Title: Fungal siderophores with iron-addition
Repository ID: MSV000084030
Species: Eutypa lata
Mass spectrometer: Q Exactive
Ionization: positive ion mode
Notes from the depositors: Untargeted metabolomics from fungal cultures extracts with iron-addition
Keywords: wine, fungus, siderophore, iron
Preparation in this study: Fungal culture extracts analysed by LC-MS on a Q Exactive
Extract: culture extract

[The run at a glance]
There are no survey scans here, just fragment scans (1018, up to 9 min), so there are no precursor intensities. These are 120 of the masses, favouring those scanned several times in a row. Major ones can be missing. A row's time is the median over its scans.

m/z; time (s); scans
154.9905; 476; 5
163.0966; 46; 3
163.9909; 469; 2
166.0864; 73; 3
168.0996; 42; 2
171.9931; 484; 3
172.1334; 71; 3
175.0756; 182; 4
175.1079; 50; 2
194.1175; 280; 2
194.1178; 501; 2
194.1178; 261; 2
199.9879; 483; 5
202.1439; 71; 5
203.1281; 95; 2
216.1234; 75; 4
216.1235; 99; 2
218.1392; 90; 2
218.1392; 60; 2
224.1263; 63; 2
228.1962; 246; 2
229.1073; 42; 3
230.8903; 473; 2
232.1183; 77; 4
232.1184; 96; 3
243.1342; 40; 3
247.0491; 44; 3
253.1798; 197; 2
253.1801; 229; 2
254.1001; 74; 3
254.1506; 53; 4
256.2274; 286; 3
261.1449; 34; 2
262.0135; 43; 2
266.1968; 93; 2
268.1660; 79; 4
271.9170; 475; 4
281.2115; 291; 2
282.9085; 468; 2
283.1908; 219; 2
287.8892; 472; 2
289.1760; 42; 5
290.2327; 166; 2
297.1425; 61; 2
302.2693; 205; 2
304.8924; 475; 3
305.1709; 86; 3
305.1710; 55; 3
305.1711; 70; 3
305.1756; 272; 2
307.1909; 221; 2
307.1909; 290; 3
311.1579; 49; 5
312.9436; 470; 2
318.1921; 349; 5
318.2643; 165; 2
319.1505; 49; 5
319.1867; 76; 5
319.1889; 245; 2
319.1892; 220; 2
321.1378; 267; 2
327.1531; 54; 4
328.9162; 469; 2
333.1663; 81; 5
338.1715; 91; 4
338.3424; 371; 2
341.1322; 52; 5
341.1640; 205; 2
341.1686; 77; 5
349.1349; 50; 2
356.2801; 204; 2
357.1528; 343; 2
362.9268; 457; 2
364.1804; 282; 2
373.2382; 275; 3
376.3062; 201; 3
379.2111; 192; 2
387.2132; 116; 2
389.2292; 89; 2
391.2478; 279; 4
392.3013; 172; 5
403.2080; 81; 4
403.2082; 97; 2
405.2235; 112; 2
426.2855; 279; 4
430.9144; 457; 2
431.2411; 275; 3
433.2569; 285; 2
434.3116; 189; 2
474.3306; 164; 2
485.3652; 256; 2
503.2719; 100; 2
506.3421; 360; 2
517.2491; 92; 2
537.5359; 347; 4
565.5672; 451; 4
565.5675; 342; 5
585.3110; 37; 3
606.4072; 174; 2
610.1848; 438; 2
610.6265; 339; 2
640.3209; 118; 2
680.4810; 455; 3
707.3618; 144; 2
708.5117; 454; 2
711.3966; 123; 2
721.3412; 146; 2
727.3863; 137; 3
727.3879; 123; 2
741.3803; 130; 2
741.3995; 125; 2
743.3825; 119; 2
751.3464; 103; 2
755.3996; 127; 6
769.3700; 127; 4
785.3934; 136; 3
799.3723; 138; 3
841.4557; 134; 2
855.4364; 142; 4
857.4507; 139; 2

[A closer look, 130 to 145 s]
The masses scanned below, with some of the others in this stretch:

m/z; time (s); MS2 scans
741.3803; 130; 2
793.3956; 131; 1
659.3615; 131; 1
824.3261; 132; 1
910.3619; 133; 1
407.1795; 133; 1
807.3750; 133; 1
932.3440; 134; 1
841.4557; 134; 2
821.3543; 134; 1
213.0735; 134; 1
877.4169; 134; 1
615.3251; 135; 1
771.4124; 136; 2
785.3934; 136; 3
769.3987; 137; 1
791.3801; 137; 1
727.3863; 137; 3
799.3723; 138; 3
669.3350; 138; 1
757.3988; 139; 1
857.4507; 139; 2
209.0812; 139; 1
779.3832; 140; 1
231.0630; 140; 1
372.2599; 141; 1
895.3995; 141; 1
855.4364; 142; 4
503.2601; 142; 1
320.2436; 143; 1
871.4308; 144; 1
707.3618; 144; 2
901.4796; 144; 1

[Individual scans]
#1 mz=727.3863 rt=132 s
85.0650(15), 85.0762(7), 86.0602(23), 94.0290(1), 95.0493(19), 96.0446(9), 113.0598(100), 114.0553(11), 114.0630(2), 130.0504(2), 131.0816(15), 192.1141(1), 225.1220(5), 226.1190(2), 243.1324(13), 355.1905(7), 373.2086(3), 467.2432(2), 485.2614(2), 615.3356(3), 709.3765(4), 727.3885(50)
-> desferricoprogen B, C33H54N6O12, [M+H]+, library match (level 2). SMILES CC(=CC(=O)N(O)CCCC(N)C(=O)OCCC(C)=CC(=O)N(O)CCCC1NC(=O)C(CCCN(O)C(=O)C=C(C)CCO)NC1=O)CCO.
Fragment ions: m/z 727.3885 precursor; m/z 373.2086 C16H29N4O6+ (piece *N(O)CCCC1NC(=O)C(CCCN(O)C(=O)C=C(C)CCO)NC1=O); m/z 355.1905 C22H27O4+; m/z 243.1324 C9H17N5O3+•; m/z 226.1190 C10H16N3O3+; m/z 192.1141 C10H14N3O+; m/z 131.0816 C5H11N2O2+; m/z 114.0553 C5H8NO2+; m/z 113.0598 C6H9O2+ (piece *C(=O)C=C(C)CCO); m/z 96.0446 C5H6NO+; m/z 95.0493 C6H7O+; m/z 86.0602 C4H8NO+; m/z 85.0762 C4H9N2+; m/z 85.0650 C5H9O+ (piece *C=C(C)CCO)

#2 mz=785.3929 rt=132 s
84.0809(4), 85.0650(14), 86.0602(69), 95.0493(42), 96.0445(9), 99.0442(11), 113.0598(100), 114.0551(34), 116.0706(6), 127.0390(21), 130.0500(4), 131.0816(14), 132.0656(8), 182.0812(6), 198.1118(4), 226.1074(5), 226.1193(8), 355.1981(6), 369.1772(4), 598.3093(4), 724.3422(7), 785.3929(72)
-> Ion C35H57N6O14+, likely [M+H]+ of C35H56N6O14; structure open.
Ranked candidates for C35H56N6O14 [M+H]+: Deferrihydroxycoprogen, CC(=O)NC(CCCN(O)C(=O)C=C(C)C(O)CO)C(=O)OCCC(C)=CC(=O)N(O)CCCC1N=C(O)C(CCCN(O)C(=O)C=C(C)CCO)N=C1O: 0.16; CC(=CC(=O)N(O)CCCC(C(=O)OCCC(C)=CC(=O)N(O)CCCC1N=C(O)C(CCCN(O)C(=O)C=C(C)CC(=O)O)N=C1O)[N+](C)(C)[O-])CCO (in silico): 0.04; other: 0.80
Fragment ions: m/z 785.3929 precursor; m/z 724.3422 C33H50N5O13+ (C2H7NO lost); m/z 355.1981 C16H27N4O5+; m/z 226.1193 C10H16N3O3+; m/z 226.1074 C11H16NO4+; m/z 182.0812 C9H12NO3+; m/z 132.0656 C5H10NO3+; m/z 131.0816 C5H11N2O2+; m/z 127.0390 C6H7O3+; m/z 116.0706 C5H10NO2+; m/z 114.0551 C5H8NO2+; m/z 113.0598 C6H9O2+; m/z 99.0442 C5H7O2+; m/z 96.0445 C5H6NO+; m/z 95.0493 C6H7O+; m/z 86.0602 C4H8NO+; m/z 85.0650 C5H9O+

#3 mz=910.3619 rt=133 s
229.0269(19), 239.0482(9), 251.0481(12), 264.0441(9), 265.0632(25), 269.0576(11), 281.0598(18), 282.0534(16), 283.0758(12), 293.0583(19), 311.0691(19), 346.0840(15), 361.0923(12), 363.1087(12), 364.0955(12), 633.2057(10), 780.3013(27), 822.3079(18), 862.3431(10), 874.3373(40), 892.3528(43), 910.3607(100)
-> Precursor loses H2O to 892.3528. Formula: undetermined. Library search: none.

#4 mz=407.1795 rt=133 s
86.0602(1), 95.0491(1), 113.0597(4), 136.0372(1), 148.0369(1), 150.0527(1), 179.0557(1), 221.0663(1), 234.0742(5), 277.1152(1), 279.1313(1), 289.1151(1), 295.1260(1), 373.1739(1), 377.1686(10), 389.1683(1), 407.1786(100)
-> Precursor loses CH2O to 377.1686. Ranked ion formulas (unconfirmed): C18H28N2NaO7+ 0.74. Top candidate: [M+Na]+ of C18H28N2O7. If C18H28N2NaO7+: peaks explained: 389.1683 C18H26N2NaO6+, 377.1686 C17H26N2NaO6+, 295.1260 C12H20N2NaO5+, 289.1151 C13H18N2NaO4+, 279.1313 C12H20N2NaO4+, 277.1152 C12H18N2NaO4+, 234.0742 C10H13NNaO4+, 221.0663 C8H13O7+, 179.0557 C6H11O6+, 150.0527 C6H9NNaO2+, 148.0369 C6H7NNaO2+, 136.0372 C5H7NNaO2+, 113.0597 C6H9O2+, 95.0491 C6H7O+, 86.0602 C4H8NO+. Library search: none.

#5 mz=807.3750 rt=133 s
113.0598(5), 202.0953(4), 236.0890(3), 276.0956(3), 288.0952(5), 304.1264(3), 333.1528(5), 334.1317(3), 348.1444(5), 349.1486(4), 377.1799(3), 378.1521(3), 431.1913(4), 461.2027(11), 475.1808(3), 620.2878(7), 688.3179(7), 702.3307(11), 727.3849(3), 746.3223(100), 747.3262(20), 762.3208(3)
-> Comes out with scan 2, and together they fit one molecule, C35H56N6O14, as [M+H]+ there and [M+Na]+ here. That would make the ion C35H56N6NaO14+.
Fragment ions: m/z 746.3223 C33H49N5NaO13+ (C2H7NO lost); m/z 702.3307 C32H49N5NaO11+; m/z 113.0598 C6H9O2+

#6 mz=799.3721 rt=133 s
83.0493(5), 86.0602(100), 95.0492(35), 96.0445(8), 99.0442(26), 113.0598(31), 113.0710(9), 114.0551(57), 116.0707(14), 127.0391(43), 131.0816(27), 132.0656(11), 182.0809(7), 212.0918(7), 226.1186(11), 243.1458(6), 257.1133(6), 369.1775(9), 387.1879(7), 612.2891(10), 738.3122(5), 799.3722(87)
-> By mass alone: 132.0656 C5H10NO3+, 131.0816 C5H11N2O2+, 127.0391 C6H7O3+, 116.0707 C5H10NO2+, 114.0551 C5H8NO2+, 113.0710 C5H9N2O+, 113.0598 C6H9O2+, 99.0442 C5H7O2+, 96.0445 C5H6NO+, 95.0492 C6H7O+, 86.0602 C4H8NO+, 83.0493 C5H7O+. Formula: undetermined. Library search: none.

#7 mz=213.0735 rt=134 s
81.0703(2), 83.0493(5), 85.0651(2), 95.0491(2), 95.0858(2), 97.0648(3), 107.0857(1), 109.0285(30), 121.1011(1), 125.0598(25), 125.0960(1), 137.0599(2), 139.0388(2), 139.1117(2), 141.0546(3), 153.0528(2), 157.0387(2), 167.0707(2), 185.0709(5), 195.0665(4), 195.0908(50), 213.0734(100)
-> By mass alone: 141.0546 C7H9O3+, 97.0648 C6H9O+, 83.0493 C5H7O+. Formula: undetermined. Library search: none.

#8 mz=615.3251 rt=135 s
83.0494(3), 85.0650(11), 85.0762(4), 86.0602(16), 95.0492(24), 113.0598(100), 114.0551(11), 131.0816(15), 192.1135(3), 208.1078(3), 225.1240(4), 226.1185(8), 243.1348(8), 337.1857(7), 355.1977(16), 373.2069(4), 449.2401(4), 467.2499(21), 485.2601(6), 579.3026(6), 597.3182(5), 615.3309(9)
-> Ranked ion formulas (unconfirmed): C28H47N4O11+ 0.76. Top candidate: [M+H]+ of C28H46N4O11. If C28H47N4O11+: fragment formulas: 579.3026 C28H43N4O9+, 485.2601 C22H37N4O8+, 373.2069 C15H33O10+, 337.1857 C15H29O8+, 243.1348 C11H19N2O4+, 226.1185 C10H16N3O3+, 131.0816 C5H11N2O2+, 114.0551 C5H8NO2+, 113.0598 C6H9O2+, 95.0492 C6H7O+, 86.0602 C4H8NO+, 85.0762 C4H9N2+, 85.0650 C5H9O+. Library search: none.

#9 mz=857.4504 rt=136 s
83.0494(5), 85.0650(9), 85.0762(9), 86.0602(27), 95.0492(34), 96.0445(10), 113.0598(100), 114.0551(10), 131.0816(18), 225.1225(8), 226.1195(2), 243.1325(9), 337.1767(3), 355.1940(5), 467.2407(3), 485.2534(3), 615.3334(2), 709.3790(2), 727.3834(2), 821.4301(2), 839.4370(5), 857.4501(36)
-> By mass alone: 131.0816 C5H11N2O2+, 114.0551 C5H8NO2+, 113.0598 C6H9O2+, 96.0445 C5H6NO+, 95.0492 C6H7O+, 86.0602 C4H8NO+, 85.0762 C4H9N2+, 85.0650 C5H9O+, 83.0494 C5H7O+. Formula: undetermined. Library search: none.

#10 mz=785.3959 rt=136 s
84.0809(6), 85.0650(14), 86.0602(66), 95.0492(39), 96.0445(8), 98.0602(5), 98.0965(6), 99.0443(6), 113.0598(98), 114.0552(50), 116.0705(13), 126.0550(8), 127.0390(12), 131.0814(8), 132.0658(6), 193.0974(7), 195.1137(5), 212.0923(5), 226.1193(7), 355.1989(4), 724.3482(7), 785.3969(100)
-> Ion C35H57N6O14+, likely [M+H]+ of C35H56N6O14; structure open.
Ranked candidates for C35H56N6O14 [M+H]+: Deferrihydroxycoprogen, CC(=O)NC(CCCN(O)C(=O)C=C(C)C(O)CO)C(=O)OCCC(C)=CC(=O)N(O)CCCC1N=C(O)C(CCCN(O)C(=O)C=C(C)CCO)N=C1O: 0.16; CC(=CC(=O)N(O)CCCC(C(=O)OCCC(C)=CC(=O)N(O)CCCC1N=C(O)C(CCCN(O)C(=O)C=C(C)CC(=O)O)N=C1O)[N+](C)(C)[O-])CCO (in silico): 0.04; other: 0.80
Fragment ions: m/z 785.3969 precursor; m/z 226.1193 C10H16N3O3+; m/z 195.1137 C10H15N2O2+; m/z 193.0974 C10H13N2O2+; m/z 132.0658 C5H10NO3+; m/z 131.0814 C5H11N2O2+; m/z 127.0390 C6H7O3+; m/z 126.0550 C6H8NO2+; m/z 116.0705 C5H10NO2+; m/z 114.0552 C5H8NO2+; m/z 113.0598 C6H9O2+; m/z 99.0443 C5H7O2+; m/z 98.0965 C6H12N+; m/z 98.0602 C5H8NO+; m/z 96.0445 C5H6NO+; m/z 95.0492 C6H7O+; m/z 86.0602 C4H8NO+; m/z 85.0650 C5H9O+; m/z 84.0809 C5H10N+

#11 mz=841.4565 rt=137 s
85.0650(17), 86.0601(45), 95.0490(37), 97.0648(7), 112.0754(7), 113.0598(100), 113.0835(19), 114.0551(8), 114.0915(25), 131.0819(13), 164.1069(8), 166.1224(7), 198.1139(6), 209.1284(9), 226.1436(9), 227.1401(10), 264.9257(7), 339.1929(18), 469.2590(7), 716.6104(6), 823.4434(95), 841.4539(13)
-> Precursor loses H2O to 823.4434. By mass alone: 164.1069 C10H14NO+, 131.0819 C5H11N2O2+, 114.0915 C6H12NO+, 114.0551 C5H8NO2+, 113.0598 C6H9O2+, 112.0754 C6H10NO+, 97.0648 C6H9O+, 95.0490 C6H7O+, 86.0601 C4H8NO+, 85.0650 C5H9O+. Formula: undetermined. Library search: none.

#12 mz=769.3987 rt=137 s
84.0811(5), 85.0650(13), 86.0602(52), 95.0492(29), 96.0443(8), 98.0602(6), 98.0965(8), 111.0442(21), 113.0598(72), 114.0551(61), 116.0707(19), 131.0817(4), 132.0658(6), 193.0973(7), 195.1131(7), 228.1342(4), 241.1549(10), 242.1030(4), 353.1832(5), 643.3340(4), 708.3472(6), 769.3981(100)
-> By mass alone: 132.0658 C5H10NO3+, 131.0817 C5H11N2O2+, 116.0707 C5H10NO2+, 114.0551 C5H8NO2+, 113.0598 C6H9O2+, 111.0442 C6H7O2+, 98.0965 C6H12N+, 98.0602 C5H8NO+, 96.0443 C5H6NO+, 95.0492 C6H7O+, 86.0602 C4H8NO+, 85.0650 C5H9O+, 84.0811 C5H10N+. Formula: undetermined. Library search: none.

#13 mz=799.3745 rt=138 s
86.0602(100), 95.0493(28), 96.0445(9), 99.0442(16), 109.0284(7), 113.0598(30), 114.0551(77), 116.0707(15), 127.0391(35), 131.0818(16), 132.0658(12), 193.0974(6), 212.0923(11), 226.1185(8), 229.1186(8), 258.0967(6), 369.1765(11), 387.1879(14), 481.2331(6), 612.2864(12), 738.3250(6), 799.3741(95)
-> By mass alone: 132.0658 C5H10NO3+, 131.0818 C5H11N2O2+, 127.0391 C6H7O3+, 116.0707 C5H10NO2+, 114.0551 C5H8NO2+, 113.0598 C6H9O2+, 109.0284 C6H5O2+, 99.0442 C5H7O2+, 96.0445 C5H6NO+, 95.0493 C6H7O+, 86.0602 C4H8NO+. Formula: undetermined. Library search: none.

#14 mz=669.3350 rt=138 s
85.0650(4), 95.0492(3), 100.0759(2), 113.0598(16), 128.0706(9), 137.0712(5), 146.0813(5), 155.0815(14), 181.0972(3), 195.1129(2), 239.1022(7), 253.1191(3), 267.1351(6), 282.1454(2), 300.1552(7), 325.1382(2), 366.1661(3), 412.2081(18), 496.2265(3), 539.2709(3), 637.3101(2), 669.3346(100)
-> Precursor loses CH4O to 637.3101. By mass alone: 155.0815 C7H11N2O2+, 146.0813 C6H12NO3+, 137.0712 C7H9N2O+, 128.0706 C6H10NO2+, 113.0598 C6H9O2+, 100.0759 C5H10NO+, 95.0492 C6H7O+, 85.0650 C5H9O+. Formula: undetermined. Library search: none.

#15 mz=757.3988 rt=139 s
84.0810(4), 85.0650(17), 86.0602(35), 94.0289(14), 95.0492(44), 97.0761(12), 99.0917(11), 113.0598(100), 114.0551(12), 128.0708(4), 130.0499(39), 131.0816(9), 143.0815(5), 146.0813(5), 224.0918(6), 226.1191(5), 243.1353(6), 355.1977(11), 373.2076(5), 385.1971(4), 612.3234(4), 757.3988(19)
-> Ion C34H57N6O13+, likely [M+H]+ of C34H56N6O13; structure open.
Fragment ions: m/z 757.3988 precursor; m/z 243.1353 C12H15N6+; m/z 226.1191 C10H16N3O3+; m/z 224.0918 C11H14NO4+; m/z 146.0813 C6H12NO3+; m/z 143.0815 C6H11N2O2+; m/z 131.0816 C5H11N2O2+; m/z 130.0499 C5H8NO3+; m/z 114.0551 C5H8NO2+; m/z 113.0598 C6H9O2+; m/z 99.0917 C5H11N2+; m/z 97.0761 C5H9N2+; m/z 95.0492 C6H7O+; m/z 94.0289 C5H4NO+; m/z 86.0602 C4H8NO+; m/z 85.0650 C5H9O+

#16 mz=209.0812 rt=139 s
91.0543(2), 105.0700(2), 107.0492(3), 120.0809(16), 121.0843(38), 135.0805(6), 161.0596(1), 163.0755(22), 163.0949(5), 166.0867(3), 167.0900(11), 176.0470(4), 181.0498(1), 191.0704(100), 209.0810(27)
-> Precursor loses H2O to 191.0704, CH2O2 to 163.0755. By mass alone: 135.0805 C9H11O+. Formula: undetermined. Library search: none.

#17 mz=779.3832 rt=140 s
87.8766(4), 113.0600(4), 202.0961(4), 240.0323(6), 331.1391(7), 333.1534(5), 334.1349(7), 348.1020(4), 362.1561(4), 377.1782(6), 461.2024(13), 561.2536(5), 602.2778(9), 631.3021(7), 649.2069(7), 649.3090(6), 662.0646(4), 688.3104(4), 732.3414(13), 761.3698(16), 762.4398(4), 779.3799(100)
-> Elutes with scan 15, and together they fit one molecule, C34H56N6O13, as [M+H]+ there and [M+Na]+ here. So this ion is probably C34H56N6NaO13+.
Fragment ions: m/z 779.3799 precursor; m/z 761.3698 C34H54N6NaO12+ (H2O lost); m/z 732.3414 C33H51N5NaO12+ (CH5NO lost); m/z 649.3090 C31H45N4O11+; m/z 631.3021 C25H46N5NaO12+•; m/z 602.2778 C26H45NNaO13+; m/z 362.1561 C14H24N3O8+; m/z 240.0323 C4H11NNaO9+; m/z 113.0600 C6H9O2+

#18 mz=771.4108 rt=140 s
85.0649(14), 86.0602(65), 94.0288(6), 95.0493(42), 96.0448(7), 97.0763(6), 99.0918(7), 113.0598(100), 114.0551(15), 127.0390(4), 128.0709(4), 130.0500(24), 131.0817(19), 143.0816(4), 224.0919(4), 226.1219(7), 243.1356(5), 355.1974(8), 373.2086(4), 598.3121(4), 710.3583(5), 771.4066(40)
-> Ion C35H59N6O13+, likely [M+H]+ of C35H58N6O13; structure open.
Ranked candidates for C35H58N6O13 [M+H]+: CC(=CC(=O)N(O)CCCC1N=C(O)C(CCCN(O)C(=O)C=C(C)CCOC(=O)C(CCCN(O)C(=O)C=C(C)CCO)[N+](C)(C)[O-])N=C1O)CCO (in silico): 0.15; CC(=O)NC(CCCN(O)C(=O)C=C(C)CCO)C(=O)OCCC(C)CC(=O)N(O)CCCC1N=C(O)C(CCCN(O)C(=O)C=C(C)CCO)N=C1O (in silico): 0.03; other: 0.82
Fragment ions: m/z 771.4066 precursor; m/z 243.1356 C12H15N6+; m/z 226.1219 C15H16NO+; m/z 131.0817 C5H11N2O2+; m/z 130.0500 C5H8NO3+; m/z 127.0390 C6H7O3+; m/z 114.0551 C5H8NO2+; m/z 113.0598 C6H9O2+; m/z 99.0918 C5H11N2+; m/z 97.0763 C5H9N2+; m/z 96.0448 C5H6NO+; m/z 95.0493 C6H7O+; m/z 94.0288 C5H4NO+; m/z 86.0602 C4H8NO+; m/z 85.0649 C5H9O+

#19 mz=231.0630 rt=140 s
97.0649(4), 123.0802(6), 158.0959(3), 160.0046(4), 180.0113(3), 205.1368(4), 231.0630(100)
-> The ion is C11H12NaO4+. Another ion of the same compound would help confirm this.

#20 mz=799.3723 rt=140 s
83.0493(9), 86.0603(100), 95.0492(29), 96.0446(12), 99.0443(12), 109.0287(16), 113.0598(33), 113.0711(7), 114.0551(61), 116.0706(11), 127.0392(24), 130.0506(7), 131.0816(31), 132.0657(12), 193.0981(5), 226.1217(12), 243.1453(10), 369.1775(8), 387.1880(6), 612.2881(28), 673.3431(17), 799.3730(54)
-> By mass alone: 132.0657 C5H10NO3+, 131.0816 C5H11N2O2+, 130.0506 C5H8NO3+, 127.0392 C6H7O3+, 116.0706 C5H10NO2+, 114.0551 C5H8NO2+, 113.0711 C5H9N2O+, 113.0598 C6H9O2+, 109.0287 C6H5O2+, 99.0443 C5H7O2+, 96.0446 C5H6NO+, 95.0492 C6H7O+, 86.0603 C4H8NO+, 83.0493 C5H7O+. Formula: undetermined. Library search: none.

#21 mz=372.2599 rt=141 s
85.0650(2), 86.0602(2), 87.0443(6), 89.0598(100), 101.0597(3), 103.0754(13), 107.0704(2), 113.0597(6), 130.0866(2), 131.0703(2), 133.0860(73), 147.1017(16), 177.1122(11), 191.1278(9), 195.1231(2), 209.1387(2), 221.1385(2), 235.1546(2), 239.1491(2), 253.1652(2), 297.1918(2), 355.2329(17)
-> Ion C16H38NO8+, likely [M+NH4]+ of C16H34O8; structure open. Likely class: Organooxygen compounds.
Ranked candidates for C16H34O8 [M+NH4]+: COCCOCCOCCOCCOCCOCCOCCOC: 0.08; CC(O)COC(C)COCCOCCOCCOCCOCCO (in silico): 0.06; OCCCOCCOCCOCCOCCOCCOCCCO: 0.04; other: 0.82
Fragment ions: m/z 355.2329 C16H35O8+ (NH3 lost); m/z 191.1278 C9H19O4+; m/z 177.1122 C8H17O4+; m/z 147.1017 C7H15O3+; m/z 133.0860 C6H13O3+; m/z 113.0597 C6H9O2+; m/z 103.0754 C5H11O2+; m/z 89.0598 C4H9O2+; m/z 87.0443 C4H7O2+

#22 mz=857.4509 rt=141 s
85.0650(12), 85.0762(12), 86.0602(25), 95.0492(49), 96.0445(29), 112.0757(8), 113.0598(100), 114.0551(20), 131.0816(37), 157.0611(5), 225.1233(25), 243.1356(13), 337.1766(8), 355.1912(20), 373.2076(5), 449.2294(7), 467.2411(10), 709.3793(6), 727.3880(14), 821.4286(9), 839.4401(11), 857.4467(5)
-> Precursor loses H2O to 839.4401. By mass alone: 131.0816 C5H11N2O2+, 114.0551 C5H8NO2+, 113.0598 C6H9O2+, 112.0757 C6H10NO+, 96.0445 C5H6NO+, 95.0492 C6H7O+, 86.0602 C4H8NO+, 85.0762 C4H9N2+, 85.0650 C5H9O+. Formula: undetermined. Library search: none.

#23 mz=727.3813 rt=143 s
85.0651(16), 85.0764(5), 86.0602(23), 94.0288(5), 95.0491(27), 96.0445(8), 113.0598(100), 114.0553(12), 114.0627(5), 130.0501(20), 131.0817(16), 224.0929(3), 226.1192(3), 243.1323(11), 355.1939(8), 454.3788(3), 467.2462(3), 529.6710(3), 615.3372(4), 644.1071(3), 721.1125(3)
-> By mass alone: 131.0817 C5H11N2O2+, 130.0501 C5H8NO3+, 114.0553 C5H8NO2+, 113.0598 C6H9O2+, 96.0445 C5H6NO+, 95.0491 C6H7O+, 94.0288 C5H4NO+, 86.0602 C4H8NO+, 85.0764 C4H9N2+, 85.0651 C5H9O+. Formula: undetermined. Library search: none.

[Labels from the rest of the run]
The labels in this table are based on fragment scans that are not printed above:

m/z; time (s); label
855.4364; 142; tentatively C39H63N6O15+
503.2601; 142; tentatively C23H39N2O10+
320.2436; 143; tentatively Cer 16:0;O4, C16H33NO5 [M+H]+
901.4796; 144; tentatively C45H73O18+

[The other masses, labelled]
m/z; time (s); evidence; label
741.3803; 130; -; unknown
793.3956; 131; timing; probably [M+Na]+ of the molecule that gives 771.4124 (C35H58N6O13)
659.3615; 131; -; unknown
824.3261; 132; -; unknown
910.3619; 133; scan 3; unknown
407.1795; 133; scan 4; unknown
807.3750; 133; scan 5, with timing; probably [M+Na]+ of the molecule that gives 785.3934 (C35H56N6O14)
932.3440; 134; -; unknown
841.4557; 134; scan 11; unknown
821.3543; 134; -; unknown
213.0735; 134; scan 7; unknown
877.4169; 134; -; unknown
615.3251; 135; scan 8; unknown
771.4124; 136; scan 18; probably C35H58N6O13 [M+H]+
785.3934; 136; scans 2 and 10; probably C35H56N6O14 [M+H]+
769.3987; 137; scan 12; unknown
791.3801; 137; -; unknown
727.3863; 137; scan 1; putatively desferricoprogen B, C33H54N6O12 [M+H]+
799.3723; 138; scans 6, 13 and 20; unknown
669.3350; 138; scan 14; unknown
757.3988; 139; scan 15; probably C34H56N6O13 [M+H]+
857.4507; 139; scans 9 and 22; unknown
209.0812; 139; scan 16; unknown
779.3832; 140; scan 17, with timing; probably [M+Na]+ of the molecule that gives 757.3988 (C34H56N6O13)
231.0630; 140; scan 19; probably C11H12NaO4+
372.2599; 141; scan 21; probably C16H34O8 [M+NH4]+, in a PEG-type series, so probably a contaminant
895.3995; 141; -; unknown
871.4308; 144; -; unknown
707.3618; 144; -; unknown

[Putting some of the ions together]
- At 136 s, 2 masses probably come from one molecule, C35H58N6O13: 771.4124 [M+H]+ and 793.3956 [M+Na]+.
- At 136 s, 2 masses probably come from one molecule, C35H56N6O14: 785.3934 [M+H]+ and 807.3750 [M+Na]+.
- At 139 s, 2 masses probably come from one molecule, C34H56N6O13: 757.3988 [M+H]+ and 779.3832 [M+Na]+.